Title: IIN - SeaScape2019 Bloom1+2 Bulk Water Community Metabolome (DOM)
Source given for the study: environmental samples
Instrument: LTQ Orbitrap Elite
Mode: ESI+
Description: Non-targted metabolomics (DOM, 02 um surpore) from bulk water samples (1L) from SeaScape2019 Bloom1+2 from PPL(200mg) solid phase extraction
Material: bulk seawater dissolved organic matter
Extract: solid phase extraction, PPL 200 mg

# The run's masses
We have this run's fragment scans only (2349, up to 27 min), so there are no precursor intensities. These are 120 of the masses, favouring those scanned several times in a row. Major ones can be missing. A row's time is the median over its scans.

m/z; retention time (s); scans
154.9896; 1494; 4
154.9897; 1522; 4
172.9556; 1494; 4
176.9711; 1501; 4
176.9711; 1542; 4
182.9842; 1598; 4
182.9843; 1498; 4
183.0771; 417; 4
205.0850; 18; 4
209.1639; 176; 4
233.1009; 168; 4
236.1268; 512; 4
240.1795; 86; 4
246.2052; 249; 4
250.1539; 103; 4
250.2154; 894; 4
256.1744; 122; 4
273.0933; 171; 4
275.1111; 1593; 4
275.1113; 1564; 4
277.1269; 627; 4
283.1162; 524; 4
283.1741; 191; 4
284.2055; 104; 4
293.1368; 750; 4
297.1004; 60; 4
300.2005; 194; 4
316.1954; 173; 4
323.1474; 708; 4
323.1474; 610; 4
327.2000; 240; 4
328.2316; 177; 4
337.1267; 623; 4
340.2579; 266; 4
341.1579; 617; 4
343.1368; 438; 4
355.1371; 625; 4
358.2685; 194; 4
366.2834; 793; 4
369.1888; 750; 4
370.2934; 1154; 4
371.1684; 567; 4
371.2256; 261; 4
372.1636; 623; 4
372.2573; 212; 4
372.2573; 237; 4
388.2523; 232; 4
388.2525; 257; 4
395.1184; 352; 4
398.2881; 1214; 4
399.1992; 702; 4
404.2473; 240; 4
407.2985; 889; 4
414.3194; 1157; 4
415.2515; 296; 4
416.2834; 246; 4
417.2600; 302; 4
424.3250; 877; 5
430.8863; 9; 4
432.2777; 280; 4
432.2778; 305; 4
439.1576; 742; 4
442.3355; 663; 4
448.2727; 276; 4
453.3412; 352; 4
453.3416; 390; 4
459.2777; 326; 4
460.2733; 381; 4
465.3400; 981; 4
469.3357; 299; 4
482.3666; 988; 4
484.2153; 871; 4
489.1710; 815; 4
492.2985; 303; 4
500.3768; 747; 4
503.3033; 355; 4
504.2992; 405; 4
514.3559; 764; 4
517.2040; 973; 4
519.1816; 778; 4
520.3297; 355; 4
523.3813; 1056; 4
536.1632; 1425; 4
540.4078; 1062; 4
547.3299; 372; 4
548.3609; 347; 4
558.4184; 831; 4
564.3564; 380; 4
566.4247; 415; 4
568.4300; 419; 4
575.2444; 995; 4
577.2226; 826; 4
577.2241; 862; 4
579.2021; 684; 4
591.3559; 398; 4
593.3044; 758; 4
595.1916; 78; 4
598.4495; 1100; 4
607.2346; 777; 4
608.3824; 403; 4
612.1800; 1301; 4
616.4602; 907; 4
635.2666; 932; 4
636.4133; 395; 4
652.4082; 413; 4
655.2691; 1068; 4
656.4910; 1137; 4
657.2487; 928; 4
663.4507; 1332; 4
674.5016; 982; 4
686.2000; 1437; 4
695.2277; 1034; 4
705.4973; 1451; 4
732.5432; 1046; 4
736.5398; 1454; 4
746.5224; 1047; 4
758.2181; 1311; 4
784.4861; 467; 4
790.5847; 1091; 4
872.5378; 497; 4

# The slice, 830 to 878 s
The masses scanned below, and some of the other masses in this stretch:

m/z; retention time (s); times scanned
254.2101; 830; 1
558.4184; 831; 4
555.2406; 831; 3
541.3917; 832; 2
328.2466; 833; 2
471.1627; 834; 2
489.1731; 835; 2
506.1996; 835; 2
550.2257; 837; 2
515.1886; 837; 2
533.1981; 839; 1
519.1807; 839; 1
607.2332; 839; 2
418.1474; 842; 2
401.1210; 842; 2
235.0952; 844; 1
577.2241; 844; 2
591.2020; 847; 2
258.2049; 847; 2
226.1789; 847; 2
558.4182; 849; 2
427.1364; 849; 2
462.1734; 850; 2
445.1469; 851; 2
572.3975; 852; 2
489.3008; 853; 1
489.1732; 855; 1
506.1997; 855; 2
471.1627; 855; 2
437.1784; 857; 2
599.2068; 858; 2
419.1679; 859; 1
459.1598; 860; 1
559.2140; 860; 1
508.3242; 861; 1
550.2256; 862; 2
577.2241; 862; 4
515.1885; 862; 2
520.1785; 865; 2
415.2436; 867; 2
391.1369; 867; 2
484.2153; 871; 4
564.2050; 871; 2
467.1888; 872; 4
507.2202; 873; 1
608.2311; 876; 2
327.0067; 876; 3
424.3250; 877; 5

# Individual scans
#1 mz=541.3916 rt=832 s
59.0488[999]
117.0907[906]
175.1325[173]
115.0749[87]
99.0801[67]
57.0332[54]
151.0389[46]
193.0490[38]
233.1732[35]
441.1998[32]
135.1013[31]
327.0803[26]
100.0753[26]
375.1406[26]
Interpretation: Putatively PPG (9) (C27H56O10, [M+H]+): CC(O)COC(C)COC(C)COC(C)COC(C)COC(C)COC(C)COC(C)COC(C)CO Stereochemistry is not determined.
Assigned peaks: 233.1732: C12H25O4+ | 175.1325: C9H19O3+ | 117.0907: C6H13O2+ | 115.0749: C6H11O2+ | 99.0801: C6H11O+ | 59.0488: C3H7O+ | 57.0332: C3H5O+

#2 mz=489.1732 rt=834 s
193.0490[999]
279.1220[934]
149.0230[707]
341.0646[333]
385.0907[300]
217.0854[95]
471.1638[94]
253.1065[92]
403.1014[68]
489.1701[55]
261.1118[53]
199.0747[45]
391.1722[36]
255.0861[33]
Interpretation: Ion formula C25H29O10+; adduct and structure open. Confidence 0.92.
Assigned peaks: 489.1701: C25H29O10+ precursor | 471.1638: C25H27O9+ | 403.1014: C20H19O9+ | 385.0907: C20H17O8+ | 341.0646: C18H13O7+ | 279.1220: C15H19O5+ | 261.1118: C15H17O4+ | 253.1065: C13H17O5+ | 217.0854: C13H13O3+ | 199.0747: C13H11O2+ | 193.0490: C10H9O4+ | 149.0230: C8H5O3+

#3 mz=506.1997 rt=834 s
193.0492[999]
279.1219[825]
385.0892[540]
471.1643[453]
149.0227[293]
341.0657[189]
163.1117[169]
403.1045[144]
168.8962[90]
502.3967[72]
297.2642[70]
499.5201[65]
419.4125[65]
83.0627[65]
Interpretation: Ion formula probably C25H32NO10+. This ion alone may not settle the call. Confidence 0.89.
Assigned peaks: 471.1643: C25H27O9+ | 279.1219: C15H19O5+ | 193.0492: C10H9O4+ | 163.1117: C11H15O+ | 149.0227: C8H5O3+

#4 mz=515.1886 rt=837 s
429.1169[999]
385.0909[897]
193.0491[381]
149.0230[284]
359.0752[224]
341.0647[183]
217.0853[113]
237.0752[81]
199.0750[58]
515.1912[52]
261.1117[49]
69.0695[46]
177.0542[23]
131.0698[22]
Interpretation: Ion formula probably C27H31O10+. Confidence 0.55.
Assigned peaks: 515.1912: C27H31O10+ precursor | 429.1169: C22H21O9+ | 385.0909: C20H17O8+ | 359.0752: C18H15O8+ | 341.0647: C18H13O7+ | 261.1117: C15H17O4+ | 237.0752: C12H13O5+ | 217.0853: C13H13O3+ | 199.0750: C13H11O2+ | 193.0491: C10H9O4+ | 149.0230: C8H5O3+ | 69.0695: C5H9+

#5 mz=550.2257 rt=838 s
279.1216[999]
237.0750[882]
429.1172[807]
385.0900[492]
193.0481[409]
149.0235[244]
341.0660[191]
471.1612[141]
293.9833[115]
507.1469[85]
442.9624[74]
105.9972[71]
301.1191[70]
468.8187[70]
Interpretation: Likely formula C27H32O11 ([M+NH4]+, ion C27H36NO11+). Confidence 0.95.
Assigned peaks: 279.1216: C15H19O5+ | 237.0750: C12H13O5+ | 193.0481: C10H9O4+ | 149.0235: C8H5O3+

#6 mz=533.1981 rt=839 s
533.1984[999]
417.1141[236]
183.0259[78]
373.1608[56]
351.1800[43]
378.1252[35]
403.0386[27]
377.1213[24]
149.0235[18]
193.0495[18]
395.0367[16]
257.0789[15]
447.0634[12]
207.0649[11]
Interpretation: Ion formula probably C27H33O11+. This ion alone may not settle the call.

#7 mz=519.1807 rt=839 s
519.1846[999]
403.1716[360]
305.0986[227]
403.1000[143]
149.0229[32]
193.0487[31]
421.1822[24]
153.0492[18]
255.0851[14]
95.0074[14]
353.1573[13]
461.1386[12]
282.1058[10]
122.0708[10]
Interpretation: Likely formula C24H32O11 ([M+Na]+, ion C24H32NaO11+). Confidence 0.95.
Assigned peaks: 519.1846: C24H32NaO11+ precursor | 421.1822: C20H30NaO8+ | 403.1716: C20H28NaO7+ | 403.1000: C18H20NaO9+ | 305.0986: C14H18NaO6+ | 255.0851: C12H15O6+ | 193.0487: C10H9O4+ | 149.0229: C8H5O3+

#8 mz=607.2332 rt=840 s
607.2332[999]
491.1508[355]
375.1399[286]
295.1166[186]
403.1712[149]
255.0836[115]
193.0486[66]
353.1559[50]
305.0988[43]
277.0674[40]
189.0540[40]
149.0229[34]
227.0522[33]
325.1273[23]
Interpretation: Likely formula C28H40O13 ([M+Na]+, ion C28H40NaO13+). Confidence 0.72.
Assigned peaks: 607.2332: C28H40NaO13+ precursor | 491.1508: C22H28NaO11+ | 403.1712: C20H28NaO7+ | 375.1399: C18H24NaO7+ | 353.1559: C16H26NaO7+ | 325.1273: C16H21O7+ | 305.0988: C14H18NaO6+ | 295.1166: C15H19O6+ | 277.0674: C12H14NaO6+ | 255.0836: C10H16NaO6+ | 227.0522: C8H12NaO6+ | 193.0486: C10H9O4+ | 189.0540: C11H9O3+ | 149.0229: C8H5O3+

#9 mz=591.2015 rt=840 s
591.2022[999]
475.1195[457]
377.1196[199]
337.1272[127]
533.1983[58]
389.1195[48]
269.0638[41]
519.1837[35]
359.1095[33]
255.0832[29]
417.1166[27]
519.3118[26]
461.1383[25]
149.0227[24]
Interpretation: Likely formula C27H36O13 ([M+Na]+, ion C27H36NaO13+). Confidence 0.95.
Assigned peaks: 591.2022: C27H36NaO13+ precursor | 475.1195: C21H24NaO11+ | 417.1166: C21H21O9+ | 389.1195: C18H22NaO8+ | 377.1196: C17H22NaO8+ | 359.1095: C17H20NaO7+ | 337.1272: C17H21O7+ | 269.0638: C12H13O7+ | 255.0832: C10H16NaO6+ | 149.0227: C8H5O3+

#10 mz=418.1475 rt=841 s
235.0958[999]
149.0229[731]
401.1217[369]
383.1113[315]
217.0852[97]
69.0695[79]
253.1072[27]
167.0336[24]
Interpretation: Likely formula C21H20O8 ([M+NH4]+, ion C21H24NO8+). Confidence 1.00.
Assigned peaks: 401.1217: C21H21O8+ | 383.1113: C21H19O7+ | 235.0958: C13H15O4+ | 217.0852: C13H13O3+ | 149.0229: C8H5O3+ | 69.0695: C5H9+
Chance of each structure for C21H20O8 [M+NH4]+: CC(C)(COC(=O)c1ccc(C(=O)O)cc1)COC(=O)c1ccc(C(=O)O)cc1 0.17 | CC(C)(COC(=O)c1ccccc1C(=O)O)COC(=O)c1ccccc1C(=O)O 0.07 | CC(C)(COC(=O)c1cccc(C(=O)O)c1)COC(=O)c1cccc(C(=O)O)c1 0.07 | 4-[5-(4-carboxybenzoyl)oxypentoxycarbonyl]benzoic acid, O=C(O)c1ccc(C(=O)OCCCCCOC(=O)c2ccc(C(=O)O)cc2)cc1 0.04 | other 0.65

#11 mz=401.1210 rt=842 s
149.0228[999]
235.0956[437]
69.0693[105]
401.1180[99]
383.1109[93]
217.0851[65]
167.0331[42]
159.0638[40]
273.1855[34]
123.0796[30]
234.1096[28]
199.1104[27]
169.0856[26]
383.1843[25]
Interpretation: Appears at about the same time as scan 10, and together they fit one molecule, C21H20O8, as [M+NH4]+ there and [M+H]+ here. So this ion is probably C21H21O8+.
Assigned peaks: 401.1180: C21H21O8+ precursor | 383.1109: C21H19O7+ | 235.0956: C13H15O4+ | 217.0851: C13H13O3+ | 167.0331: C8H7O4+ | 149.0228: C8H5O3+ | 69.0693: C5H9+

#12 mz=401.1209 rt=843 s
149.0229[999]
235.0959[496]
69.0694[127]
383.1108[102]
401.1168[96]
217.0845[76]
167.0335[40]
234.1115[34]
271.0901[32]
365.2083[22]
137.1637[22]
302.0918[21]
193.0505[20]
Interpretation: Elutes with scan 10, and the two masses fit one molecule, C21H20O8, as [M+NH4]+ there and [M+H]+ here. Tentatively CC(C)(COC(=O)c1ccc(C(=O)O)cc1)COC(=O)c1ccc(C(=O)O)cc1 or a related isomer (C21H20O8, [M+H]+). Confidence 0.50.
Assigned peaks: 383.1108: C21H19O7+ | 235.0959: C13H15O4+ | 217.0845: C13H13O3+ | 167.0335: C8H7O4+ | 149.0229: C8H5O3+ | 69.0694: C5H9+
Chance of each structure for C21H20O8 [M+H]+: CC(C)(COC(=O)c1ccc(C(=O)O)cc1)COC(=O)c1ccc(C(=O)O)cc1 0.20 | CC(C)(COC(=O)c1ccccc1C(=O)O)COC(=O)c1ccccc1C(=O)O 0.12 | CC(C)(COC(=O)c1cccc(C(=O)O)c1)COC(=O)c1cccc(C(=O)O)c1 0.09 | 4-[5-(4-carboxybenzoyl)oxypentoxycarbonyl]benzoic acid, O=C(O)c1ccc(C(=O)OCCCCCOC(=O)c2ccc(C(=O)O)cc2)cc1 0.05 | other 0.54

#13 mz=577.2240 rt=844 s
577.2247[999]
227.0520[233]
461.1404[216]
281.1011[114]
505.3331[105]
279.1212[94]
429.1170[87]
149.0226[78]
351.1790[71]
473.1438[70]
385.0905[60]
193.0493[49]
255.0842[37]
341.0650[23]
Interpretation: Likely formula C27H38O12 ([M+Na]+, ion C27H38NaO12+). This scan alone may not settle the call. Confidence 0.77.
Assigned peaks: 577.2247: C27H38NaO12+ precursor | 461.1404: C21H26NaO10+ | 351.1790: C19H27O6+ | 281.1011: C14H17O6+ | 279.1212: C15H19O5+ | 227.0520: C8H12NaO6+ | 193.0493: C10H9O4+ | 149.0226: C8H5O3+

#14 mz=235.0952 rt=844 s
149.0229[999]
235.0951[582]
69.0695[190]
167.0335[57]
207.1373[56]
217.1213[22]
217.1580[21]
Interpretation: Ion formula C13H15O4+; adduct and structure open. Confidence 0.99.
Assigned peaks: 235.0951: C13H15O4+ precursor | 167.0335: C8H7O4+ | 149.0229: C8H5O3+ | 69.0695: C5H9+

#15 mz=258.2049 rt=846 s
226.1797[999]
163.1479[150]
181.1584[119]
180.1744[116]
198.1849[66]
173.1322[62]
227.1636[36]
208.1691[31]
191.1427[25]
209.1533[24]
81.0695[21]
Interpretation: Likely formula C14H27NO3 ([M+H]+, ion C14H28NO3+). Confidence 0.97.
Assigned peaks: 226.1797: C13H24NO2+ | 198.1849: C12H24NO+ | 181.1584: C12H21O+ | 180.1744: C12H22N+ | 173.1322: C13H17+ | 163.1479: C12H19+
Chance of each structure for C14H27NO3 [M+H]+: COC(=O)CCCCCCCCCCCC(N)=O (in silico) 0.09 | 14-amino-14-oxotetradecanoic acid, NC(=O)CCCCCCCCCCCCC(=O)O (in silico) 0.03 | other 0.88

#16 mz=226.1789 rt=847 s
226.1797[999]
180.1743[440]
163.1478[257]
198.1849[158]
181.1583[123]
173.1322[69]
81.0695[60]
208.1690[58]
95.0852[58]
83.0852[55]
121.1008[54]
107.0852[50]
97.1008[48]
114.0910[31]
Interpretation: Ion formula C13H24NO2+; adduct and structure open. Confidence 1.00.
Assigned peaks: 226.1797: C13H24NO2+ precursor | 208.1690: C13H22NO+ | 198.1849: C12H24NO+ | 181.1583: C12H21O+ | 180.1743: C12H22N+ | 173.1322: C13H17+ | 163.1478: C12H19+ | 121.1008: C9H13+ | 114.0910: C6H12NO+ | 107.0852: C8H11+ | 97.1008: C7H13+ | 95.0852: C7H11+ | 83.0852: C6H11+ | 81.0695: C6H9+

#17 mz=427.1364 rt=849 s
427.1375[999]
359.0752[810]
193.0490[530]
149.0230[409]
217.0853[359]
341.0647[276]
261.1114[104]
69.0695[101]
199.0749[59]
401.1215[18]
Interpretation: Ion formula probably C23H23O8+. Confidence 0.82.
Assigned peaks: 427.1375: C23H23O8+ precursor | 359.0752: C18H15O8+ | 341.0647: C18H13O7+ | 261.1114: C15H17O4+ | 217.0853: C13H13O3+ | 199.0749: C13H11O2+ | 193.0490: C10H9O4+ | 149.0230: C8H5O3+ | 69.0695: C5H9+

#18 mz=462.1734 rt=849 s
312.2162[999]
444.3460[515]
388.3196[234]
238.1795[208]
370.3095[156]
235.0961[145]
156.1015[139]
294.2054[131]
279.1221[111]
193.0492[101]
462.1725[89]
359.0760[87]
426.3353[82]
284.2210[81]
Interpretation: Ion formula C23H28NO9+; adduct and structure open. This scan alone may not settle the call. Some main peaks are unassigned, so the spectrum may be mixed.

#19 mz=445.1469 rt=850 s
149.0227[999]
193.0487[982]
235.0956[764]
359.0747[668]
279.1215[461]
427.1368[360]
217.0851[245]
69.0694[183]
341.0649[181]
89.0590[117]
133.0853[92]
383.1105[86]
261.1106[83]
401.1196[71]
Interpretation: Likely formula C23H24O9 ([M+H]+, ion C23H25O9+). Confidence 0.86.
Assigned peaks: 427.1368: C23H23O8+ | 383.1105: C21H19O7+ | 359.0747: C18H15O8+ | 341.0649: C18H13O7+ | 279.1215: C15H19O5+ | 261.1106: C15H17O4+ | 235.0956: C13H15O4+ | 217.0851: C13H13O3+ | 193.0487: C10H9O4+ | 149.0227: C8H5O3+ | 133.0853: C6H13O3+ | 89.0590: C4H9O2+ | 69.0694: C5H9+

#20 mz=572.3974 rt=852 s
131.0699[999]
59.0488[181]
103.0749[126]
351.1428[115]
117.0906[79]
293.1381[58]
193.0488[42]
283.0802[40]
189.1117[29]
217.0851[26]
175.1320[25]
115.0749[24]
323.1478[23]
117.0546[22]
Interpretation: Likely formula C27H54O11 ([M+NH4]+, ion C27H58NO11+). Confidence 0.95.
Assigned peaks: 293.1381: C16H21O5+ | 193.0488: C10H9O4+ | 131.0699: C6H11O3+ | 117.0906: C6H13O2+ | 103.0749: C5H11O2+ | 59.0488: C3H7O+
Chance of each structure for C27H54O11 [M+NH4]+: CC(O)COC(C)COC(C)COC(C)COC(C)COC(C)COC(C)COC(C)COC(C)C(=O)O (in silico) 0.10 | CC(O)COC(C)COC(C)COC(C)C(=O)OC(C)COC(C)COC(C)COC(C)COC(C)CO 0.08 | CC(O)COC(C)COC(C)COC(C)COC(C)COC(C)COC(C)COC(C)COCCC(=O)O 0.07 | other 0.75

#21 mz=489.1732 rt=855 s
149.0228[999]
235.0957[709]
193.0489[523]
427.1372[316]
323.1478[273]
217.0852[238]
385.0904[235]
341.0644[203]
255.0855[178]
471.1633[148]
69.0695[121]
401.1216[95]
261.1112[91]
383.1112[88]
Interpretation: Ion formula C25H29O10+; adduct and structure open. Confidence 0.93.
Assigned peaks: 471.1633: C25H27O9+ | 427.1372: C23H23O8+ | 401.1216: C21H21O8+ | 385.0904: C20H17O8+ | 383.1112: C21H19O7+ | 341.0644: C18H13O7+ | 323.1478: C17H23O6+ | 261.1112: C15H17O4+ | 255.0855: C12H15O6+ | 235.0957: C13H15O4+ | 217.0852: C13H13O3+ | 193.0489: C10H9O4+ | 149.0228: C8H5O3+ | 69.0695: C5H9+

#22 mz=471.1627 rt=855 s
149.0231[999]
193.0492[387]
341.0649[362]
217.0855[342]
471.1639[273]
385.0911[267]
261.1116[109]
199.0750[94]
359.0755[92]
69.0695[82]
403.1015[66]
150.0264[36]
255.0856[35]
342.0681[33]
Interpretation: Ion formula probably C25H27O9+. This ion alone may not settle the call. Confidence 0.86.
Assigned peaks: 471.1639: C25H27O9+ precursor | 403.1015: C20H19O9+ | 385.0911: C20H17O8+ | 359.0755: C18H15O8+ | 341.0649: C18H13O7+ | 261.1116: C15H17O4+ | 217.0855: C13H13O3+ | 199.0750: C13H11O2+ | 193.0492: C10H9O4+ | 149.0231: C8H5O3+ | 69.0695: C5H9+

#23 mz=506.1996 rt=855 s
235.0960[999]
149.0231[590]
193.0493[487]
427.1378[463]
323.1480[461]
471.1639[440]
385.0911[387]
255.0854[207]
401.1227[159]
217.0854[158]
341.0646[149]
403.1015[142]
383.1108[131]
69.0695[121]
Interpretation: Likely formula C25H28O10 ([M+NH4]+, ion C25H32NO10+). Confidence 0.97.
Assigned peaks: 471.1639: C25H27O9+ | 427.1378: C23H23O8+ | 403.1015: C20H19O9+ | 401.1227: C21H21O8+ | 323.1480: C17H23O6+ | 255.0854: C12H15O6+ | 235.0960: C13H15O4+ | 217.0854: C13H13O3+ | 193.0493: C10H9O4+ | 149.0231: C8H5O3+ | 69.0695: C5H9+

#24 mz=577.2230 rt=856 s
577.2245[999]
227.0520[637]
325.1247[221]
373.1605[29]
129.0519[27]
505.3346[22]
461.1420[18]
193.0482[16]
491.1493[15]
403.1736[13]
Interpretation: Likely formula C27H38O12 ([M+Na]+, ion C27H38NaO12+). Confidence 0.93.
Assigned peaks: 577.2245: C27H38NaO12+ precursor | 373.1605: C19H26NaO6+ | 325.1247: C14H22NaO7+ | 227.0520: C8H12NaO6+ | 129.0519: C4H10NaO3+

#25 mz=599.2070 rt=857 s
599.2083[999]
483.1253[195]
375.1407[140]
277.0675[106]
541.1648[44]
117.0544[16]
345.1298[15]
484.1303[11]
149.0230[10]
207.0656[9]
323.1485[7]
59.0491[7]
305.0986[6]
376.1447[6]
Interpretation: Elutes with scan 24, and together they fit one molecule, C27H38O12, as [M+Na]+ there and [M+2Na-H]+ here. Going by this scan only: Likely formula C29H36O12 ([M+Na]+, ion C29H36NaO12+). Confidence 0.98.
Assigned peaks: 599.2083: C29H36NaO12+ precursor | 541.1648: C26H30NaO11+ | 483.1253: C23H24NaO10+ | 375.1407: C18H24NaO7+ | 345.1298: C17H22NaO6+ | 277.0675: C12H14NaO6+ | 149.0230: C8H5O3+ | 117.0544: C5H9O3+

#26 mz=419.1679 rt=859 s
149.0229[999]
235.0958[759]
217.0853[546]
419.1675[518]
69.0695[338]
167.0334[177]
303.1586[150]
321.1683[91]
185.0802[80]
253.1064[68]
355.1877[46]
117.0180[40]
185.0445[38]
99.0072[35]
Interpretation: Ion formula probably C22H27O8+. Confidence 0.66.
Assigned peaks: 419.1675: C22H27O8+ precursor | 321.1683: C18H25O5+ | 303.1586: C18H23O4+ | 253.1064: C13H17O5+ | 235.0958: C13H15O4+ | 217.0853: C13H13O3+ | 185.0802: C9H13O4+ | 167.0334: C8H7O4+ | 149.0229: C8H5O3+ | 117.0180: C4H5O4+ | 69.0695: C5H9+

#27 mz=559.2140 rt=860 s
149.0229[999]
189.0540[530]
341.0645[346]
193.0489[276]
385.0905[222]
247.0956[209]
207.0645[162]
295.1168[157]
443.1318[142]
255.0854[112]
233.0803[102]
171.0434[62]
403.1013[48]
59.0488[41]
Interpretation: Ion formula probably C29H35O11+. Confidence 0.68.
Assigned peaks: 443.1318: C23H23O9+ | 403.1013: C20H19O9+ | 385.0905: C20H17O8+ | 341.0645: C18H13O7+ | 295.1168: C15H19O6+ | 255.0854: C12H15O6+ | 247.0956: C14H15O4+ | 233.0803: C13H13O4+ | 207.0645: C11H11O4+ | 193.0489: C10H9O4+ | 189.0540: C11H9O3+ | 171.0434: C11H7O2+ | 149.0229: C8H5O3+ | 59.0488: C3H7O+

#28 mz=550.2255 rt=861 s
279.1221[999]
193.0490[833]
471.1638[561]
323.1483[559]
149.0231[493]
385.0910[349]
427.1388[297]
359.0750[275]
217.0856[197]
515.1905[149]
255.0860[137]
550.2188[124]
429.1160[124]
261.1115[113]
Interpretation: Likely formula C27H32O11 ([M+NH4]+, ion C27H36NO11+). Confidence 0.98.
Assigned peaks: 515.1905: C27H31O10+ | 471.1638: C25H27O9+ | 359.0750: C18H15O8+ | 323.1483: C17H23O6+ | 279.1221: C15H19O5+ | 261.1115: C15H17O4+ | 255.0860: C12H15O6+ | 217.0856: C13H13O3+ | 193.0490: C10H9O4+ | 149.0231: C8H5O3+

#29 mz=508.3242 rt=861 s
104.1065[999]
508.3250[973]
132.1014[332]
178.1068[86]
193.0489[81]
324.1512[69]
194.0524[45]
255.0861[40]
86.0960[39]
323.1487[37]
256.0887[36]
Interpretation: Tentatively CCC=CCC=CCC=CCC=CCC=CCC(=O)OCC(O)COC(OCC[N+](C)(C)C)C(=O)[O-] or a related isomer (C28H45NO7, [M+H]+). Confidence 0.52.
Assigned peaks: 508.3250: C28H46NO7+ precursor | 193.0489: C10H9O4+ | 178.1068: C7H16NO4+ | 132.1014: C6H14NO2+ | 104.1065: C5H14NO+
Chance of each structure for C28H45NO7 [M+H]+: CCC=CCC=CCC=CCC=CCC=CCC(=O)OCC(O)COC(OCC[N+](C)(C)C)C(=O)[O-] 0.40 | other 0.60

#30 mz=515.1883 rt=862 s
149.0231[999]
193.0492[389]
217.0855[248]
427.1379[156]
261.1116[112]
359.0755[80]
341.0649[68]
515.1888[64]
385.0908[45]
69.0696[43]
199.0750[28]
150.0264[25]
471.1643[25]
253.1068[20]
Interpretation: Elutes with scan 28, and together they fit one molecule, C27H32O11, as [M+NH4]+ there and [M+H-H2O]+ here. That would make the ion C27H31O10+.
Assigned peaks: 515.1888: C27H31O10+ precursor | 427.1379: C23H23O8+ | 385.0908: C20H17O8+ | 359.0755: C18H15O8+ | 341.0649: C18H13O7+ | 261.1116: C15H17O4+ | 217.0855: C13H13O3+ | 193.0492: C10H9O4+ | 149.0231: C8H5O3+ | 69.0696: C5H9+

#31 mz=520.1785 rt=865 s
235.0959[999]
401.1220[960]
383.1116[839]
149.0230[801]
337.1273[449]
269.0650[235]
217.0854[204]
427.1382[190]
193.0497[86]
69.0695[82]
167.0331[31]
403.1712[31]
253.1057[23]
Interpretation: Likely formula C25H26O11 ([M+NH4]+, ion C25H30NO11+). Confidence 0.99.
Assigned peaks: 427.1382: C23H23O8+ | 401.1220: C21H21O8+ | 383.1116: C21H19O7+ | 337.1273: C17H21O7+ | 269.0650: C12H13O7+ | 235.0959: C13H15O4+ | 217.0854: C13H13O3+ | 193.0497: C10H9O4+ | 149.0230: C8H5O3+ | 69.0695: C5H9+

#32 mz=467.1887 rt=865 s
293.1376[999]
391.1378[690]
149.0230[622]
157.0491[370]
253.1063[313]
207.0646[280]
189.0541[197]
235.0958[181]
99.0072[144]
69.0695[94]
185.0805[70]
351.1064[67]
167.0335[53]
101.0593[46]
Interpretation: Ion formula C23H31O10+; adduct and structure open. Confidence 0.95.
Assigned peaks: 391.1378: C20H23O8+ | 351.1064: C17H19O8+ | 293.1376: C16H21O5+ | 253.1063: C13H17O5+ | 235.0958: C13H15O4+ | 207.0646: C11H11O4+ | 189.0541: C11H9O3+ | 185.0805: C9H13O4+ | 167.0335: C8H7O4+ | 157.0491: C7H9O4+ | 149.0230: C8H5O3+ | 101.0593: C5H9O2+ | 99.0072: C4H3O3+ | 69.0695: C5H9+

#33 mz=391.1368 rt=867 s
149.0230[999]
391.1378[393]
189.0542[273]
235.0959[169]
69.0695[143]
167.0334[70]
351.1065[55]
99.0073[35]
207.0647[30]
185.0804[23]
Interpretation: Ion formula C20H23O8+; adduct and structure open. Confidence 0.98.
Assigned peaks: 391.1378: C20H23O8+ precursor | 351.1065: C17H19O8+ | 235.0959: C13H15O4+ | 189.0542: C11H9O3+ | 167.0334: C8H7O4+ | 149.0230: C8H5O3+ | 69.0695: C5H9+

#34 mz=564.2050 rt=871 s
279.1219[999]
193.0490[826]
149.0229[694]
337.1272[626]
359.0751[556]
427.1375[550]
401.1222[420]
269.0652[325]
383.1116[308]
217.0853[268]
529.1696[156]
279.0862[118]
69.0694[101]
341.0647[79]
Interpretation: Likely formula C27H30O12 ([M+NH4]+, ion C27H34NO12+). Confidence 0.97.
Assigned peaks: 529.1696: C27H29O11+ | 427.1375: C23H23O8+ | 401.1222: C21H21O8+ | 383.1116: C21H19O7+ | 359.0751: C18H15O8+ | 341.0647: C18H13O7+ | 337.1272: C17H21O7+ | 279.1219: C15H19O5+ | 279.0862: C14H15O6+ | 269.0652: C12H13O7+ | 217.0853: C13H13O3+ | 193.0490: C10H9O4+ | 149.0229: C8H5O3+ | 69.0694: C5H9+

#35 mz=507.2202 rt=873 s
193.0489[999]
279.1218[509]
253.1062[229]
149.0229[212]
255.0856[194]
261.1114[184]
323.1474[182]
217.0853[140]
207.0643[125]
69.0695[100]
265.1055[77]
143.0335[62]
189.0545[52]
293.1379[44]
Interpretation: Ion formula probably C26H35O10+. Confidence 0.75.
Assigned peaks: 323.1474: C17H23O6+ | 293.1379: C16H21O5+ | 279.1218: C15H19O5+ | 265.1055: C14H17O5+ | 261.1114: C15H17O4+ | 255.0856: C12H15O6+ | 253.1062: C13H17O5+ | 217.0853: C13H13O3+ | 207.0643: C11H11O4+ | 193.0489: C10H9O4+ | 189.0545: C11H9O3+ | 149.0229: C8H5O3+ | 143.0335: C6H7O4+ | 69.0695: C5H9+

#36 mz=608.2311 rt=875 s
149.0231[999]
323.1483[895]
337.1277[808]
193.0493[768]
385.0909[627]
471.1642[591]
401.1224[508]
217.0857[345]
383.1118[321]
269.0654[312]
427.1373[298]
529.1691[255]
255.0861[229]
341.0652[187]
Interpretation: Likely formula C29H34O13 ([M+NH4]+, ion C29H38NO13+). Confidence 0.94.
Assigned peaks: 529.1691: C27H29O11+ | 471.1642: C25H27O9+ | 427.1373: C23H23O8+ | 401.1224: C21H21O8+ | 385.0909: C20H17O8+ | 383.1118: C21H19O7+ | 341.0652: C18H13O7+ | 337.1277: C17H21O7+ | 323.1483: C17H23O6+ | 269.0654: C12H13O7+ | 255.0861: C12H15O6+ | 217.0857: C13H13O3+ | 193.0493: C10H9O4+ | 149.0231: C8H5O3+

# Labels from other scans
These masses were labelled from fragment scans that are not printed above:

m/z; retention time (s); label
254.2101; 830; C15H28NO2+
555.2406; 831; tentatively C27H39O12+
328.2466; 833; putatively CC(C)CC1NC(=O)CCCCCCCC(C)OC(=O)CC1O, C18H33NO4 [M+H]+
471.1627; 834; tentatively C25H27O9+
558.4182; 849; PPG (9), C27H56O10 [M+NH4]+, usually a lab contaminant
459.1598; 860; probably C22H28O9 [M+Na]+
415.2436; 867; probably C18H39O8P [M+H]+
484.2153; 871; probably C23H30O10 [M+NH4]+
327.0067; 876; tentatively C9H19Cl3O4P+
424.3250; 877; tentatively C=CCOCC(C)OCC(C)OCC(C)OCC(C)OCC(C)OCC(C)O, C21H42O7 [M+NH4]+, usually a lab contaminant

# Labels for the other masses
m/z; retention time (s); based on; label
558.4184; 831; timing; probably [M+NH4]+ of the molecule that gives 541.3917 (putatively PPG (9)), usually a lab contaminant
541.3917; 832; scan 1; putatively PPG (9), C27H56O10 [M+H]+, usually a lab contaminant
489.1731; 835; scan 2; C25H29O10+, in a PEG-type series, so probably a contaminant
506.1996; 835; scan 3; tentatively C25H32NO10+
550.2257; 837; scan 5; probably C27H32O11 [M+NH4]+
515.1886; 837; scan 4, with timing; probably [M+H-H2O]+ of the molecule that gives 550.2257 (C27H32O11)
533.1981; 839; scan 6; tentatively C27H33O11+, in a PEG-type series, so probably a contaminant
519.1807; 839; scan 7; probably C24H32O11 [M+Na]+
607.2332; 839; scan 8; probably C28H40O13 [M+Na]+
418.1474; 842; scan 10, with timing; probably [M+NH4]+ of the molecule that gives 401.1210 (C21H20O8), though it lies in a PEG-type series
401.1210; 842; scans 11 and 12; tentatively CC(C)(COC(=O)c1ccc(C(=O)O)cc1)COC(=O)c1ccc(C(=O)O)cc1 or an isomer, C21H20O8 [M+H]+, though it lies in a PEG-type series
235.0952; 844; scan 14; C13H15O4+
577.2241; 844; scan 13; probably C27H38O12 [M+Na]+, in a PEG-type series, so probably a contaminant
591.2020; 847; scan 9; probably C27H36O13 [M+Na]+
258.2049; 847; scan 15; probably C14H27NO3 [M+H]+
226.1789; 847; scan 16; C13H24NO2+
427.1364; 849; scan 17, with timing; probably [M+H-H2O]+ of the molecule that gives 445.1469 (C23H24O9), in a PEG-type series, so probably a contaminant
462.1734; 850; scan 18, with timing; probably [M+NH4]+ of the molecule that gives 445.1469 (C23H24O9), in a PEG-type series, so probably a contaminant
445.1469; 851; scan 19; probably C23H24O9 [M+H]+, in a PEG-type series, so probably a contaminant
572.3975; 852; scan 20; probably C27H54O11 [M+NH4]+
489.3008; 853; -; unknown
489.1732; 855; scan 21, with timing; probably [M+H]+ of the molecule that gives 506.1997 (C25H28O10)
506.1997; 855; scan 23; probably C25H28O10 [M+NH4]+
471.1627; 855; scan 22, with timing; probably [M+H-H2O]+ of the molecule that gives 506.1997 (C25H28O10)
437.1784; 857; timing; probably [M+H]+ of the molecule that gives 459.1598 (C22H28O9)
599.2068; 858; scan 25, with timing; probably C29H36O12 [M+Na]+, though it may just be [M+2Na-H]+ of the molecule that gives 577.2241 (C27H38O12)
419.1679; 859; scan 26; tentatively C22H27O8+
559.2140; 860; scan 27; tentatively C29H35O11+
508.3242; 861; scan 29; tentatively CCC=CCC=CCC=CCC=CCC=CCC(=O)OCC(O)COC(OCC[N+](C)(C)C)C(=O)[O-] or an isomer, C28H45NO7 [M+H]+
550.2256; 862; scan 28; probably C27H32O11 [M+NH4]+
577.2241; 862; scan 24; probably C27H38O12 [M+Na]+, in a PEG-type series, so probably a contaminant
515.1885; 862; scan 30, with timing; probably [M+H-H2O]+ of the molecule that gives 550.2256 (C27H32O11)
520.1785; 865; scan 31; probably C25H26O11 [M+NH4]+
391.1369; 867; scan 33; C20H23O8+
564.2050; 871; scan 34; probably C27H30O12 [M+NH4]+
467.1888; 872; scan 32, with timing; probably [M+H]+ of the molecule that gives 484.2153 (C23H30O10)
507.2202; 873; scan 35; tentatively C26H35O10+
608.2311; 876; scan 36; probably C29H34O13 [M+NH4]+

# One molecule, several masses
- At 832 s, 2 masses probably come from one molecule, putatively PPG (9) (C27H56O10), usually a lab contaminant: 541.3917 [M+H]+ and 558.4184 [M+NH4]+.
- At 837 s, 2 masses probably come from one molecule, C27H32O11: 550.2257 [M+NH4]+ and 515.1886 [M+H-H2O]+.
- At 842 s, 2 masses probably come from one molecule, tentatively CC(C)(COC(=O)c1ccc(C(=O)O)cc1)COC(=O)c1ccc(C(=O)O)cc1 or an isomer (C21H20O8), though it lies in a PEG-type series: 401.1210 [M+H]+ and 418.1474 [M+NH4]+.
- At 851 s, 3 masses probably come from one molecule, C23H24O9, in a PEG-type series, so probably a contaminant: 445.1469 [M+H]+, 462.1734 [M+NH4]+ and 427.1364 [M+H-H2O]+.
- At 855 s, 3 masses probably come from one molecule, C25H28O10: 506.1997 [M+NH4]+, 489.1732 [M+H]+ and 471.1627 [M+H-H2O]+.
- At 860 s, 2 masses probably come from one molecule, C22H28O9: 459.1598 [M+Na]+ and 437.1784 [M+H]+.
- At 862 s, 2 masses probably come from one molecule, C27H32O11: 550.2256 [M+NH4]+ and 515.1885 [M+H-H2O]+.
- At 871 s, 2 masses probably come from one molecule, C23H30O10: 484.2153 [M+NH4]+ and 467.1888 [M+H]+.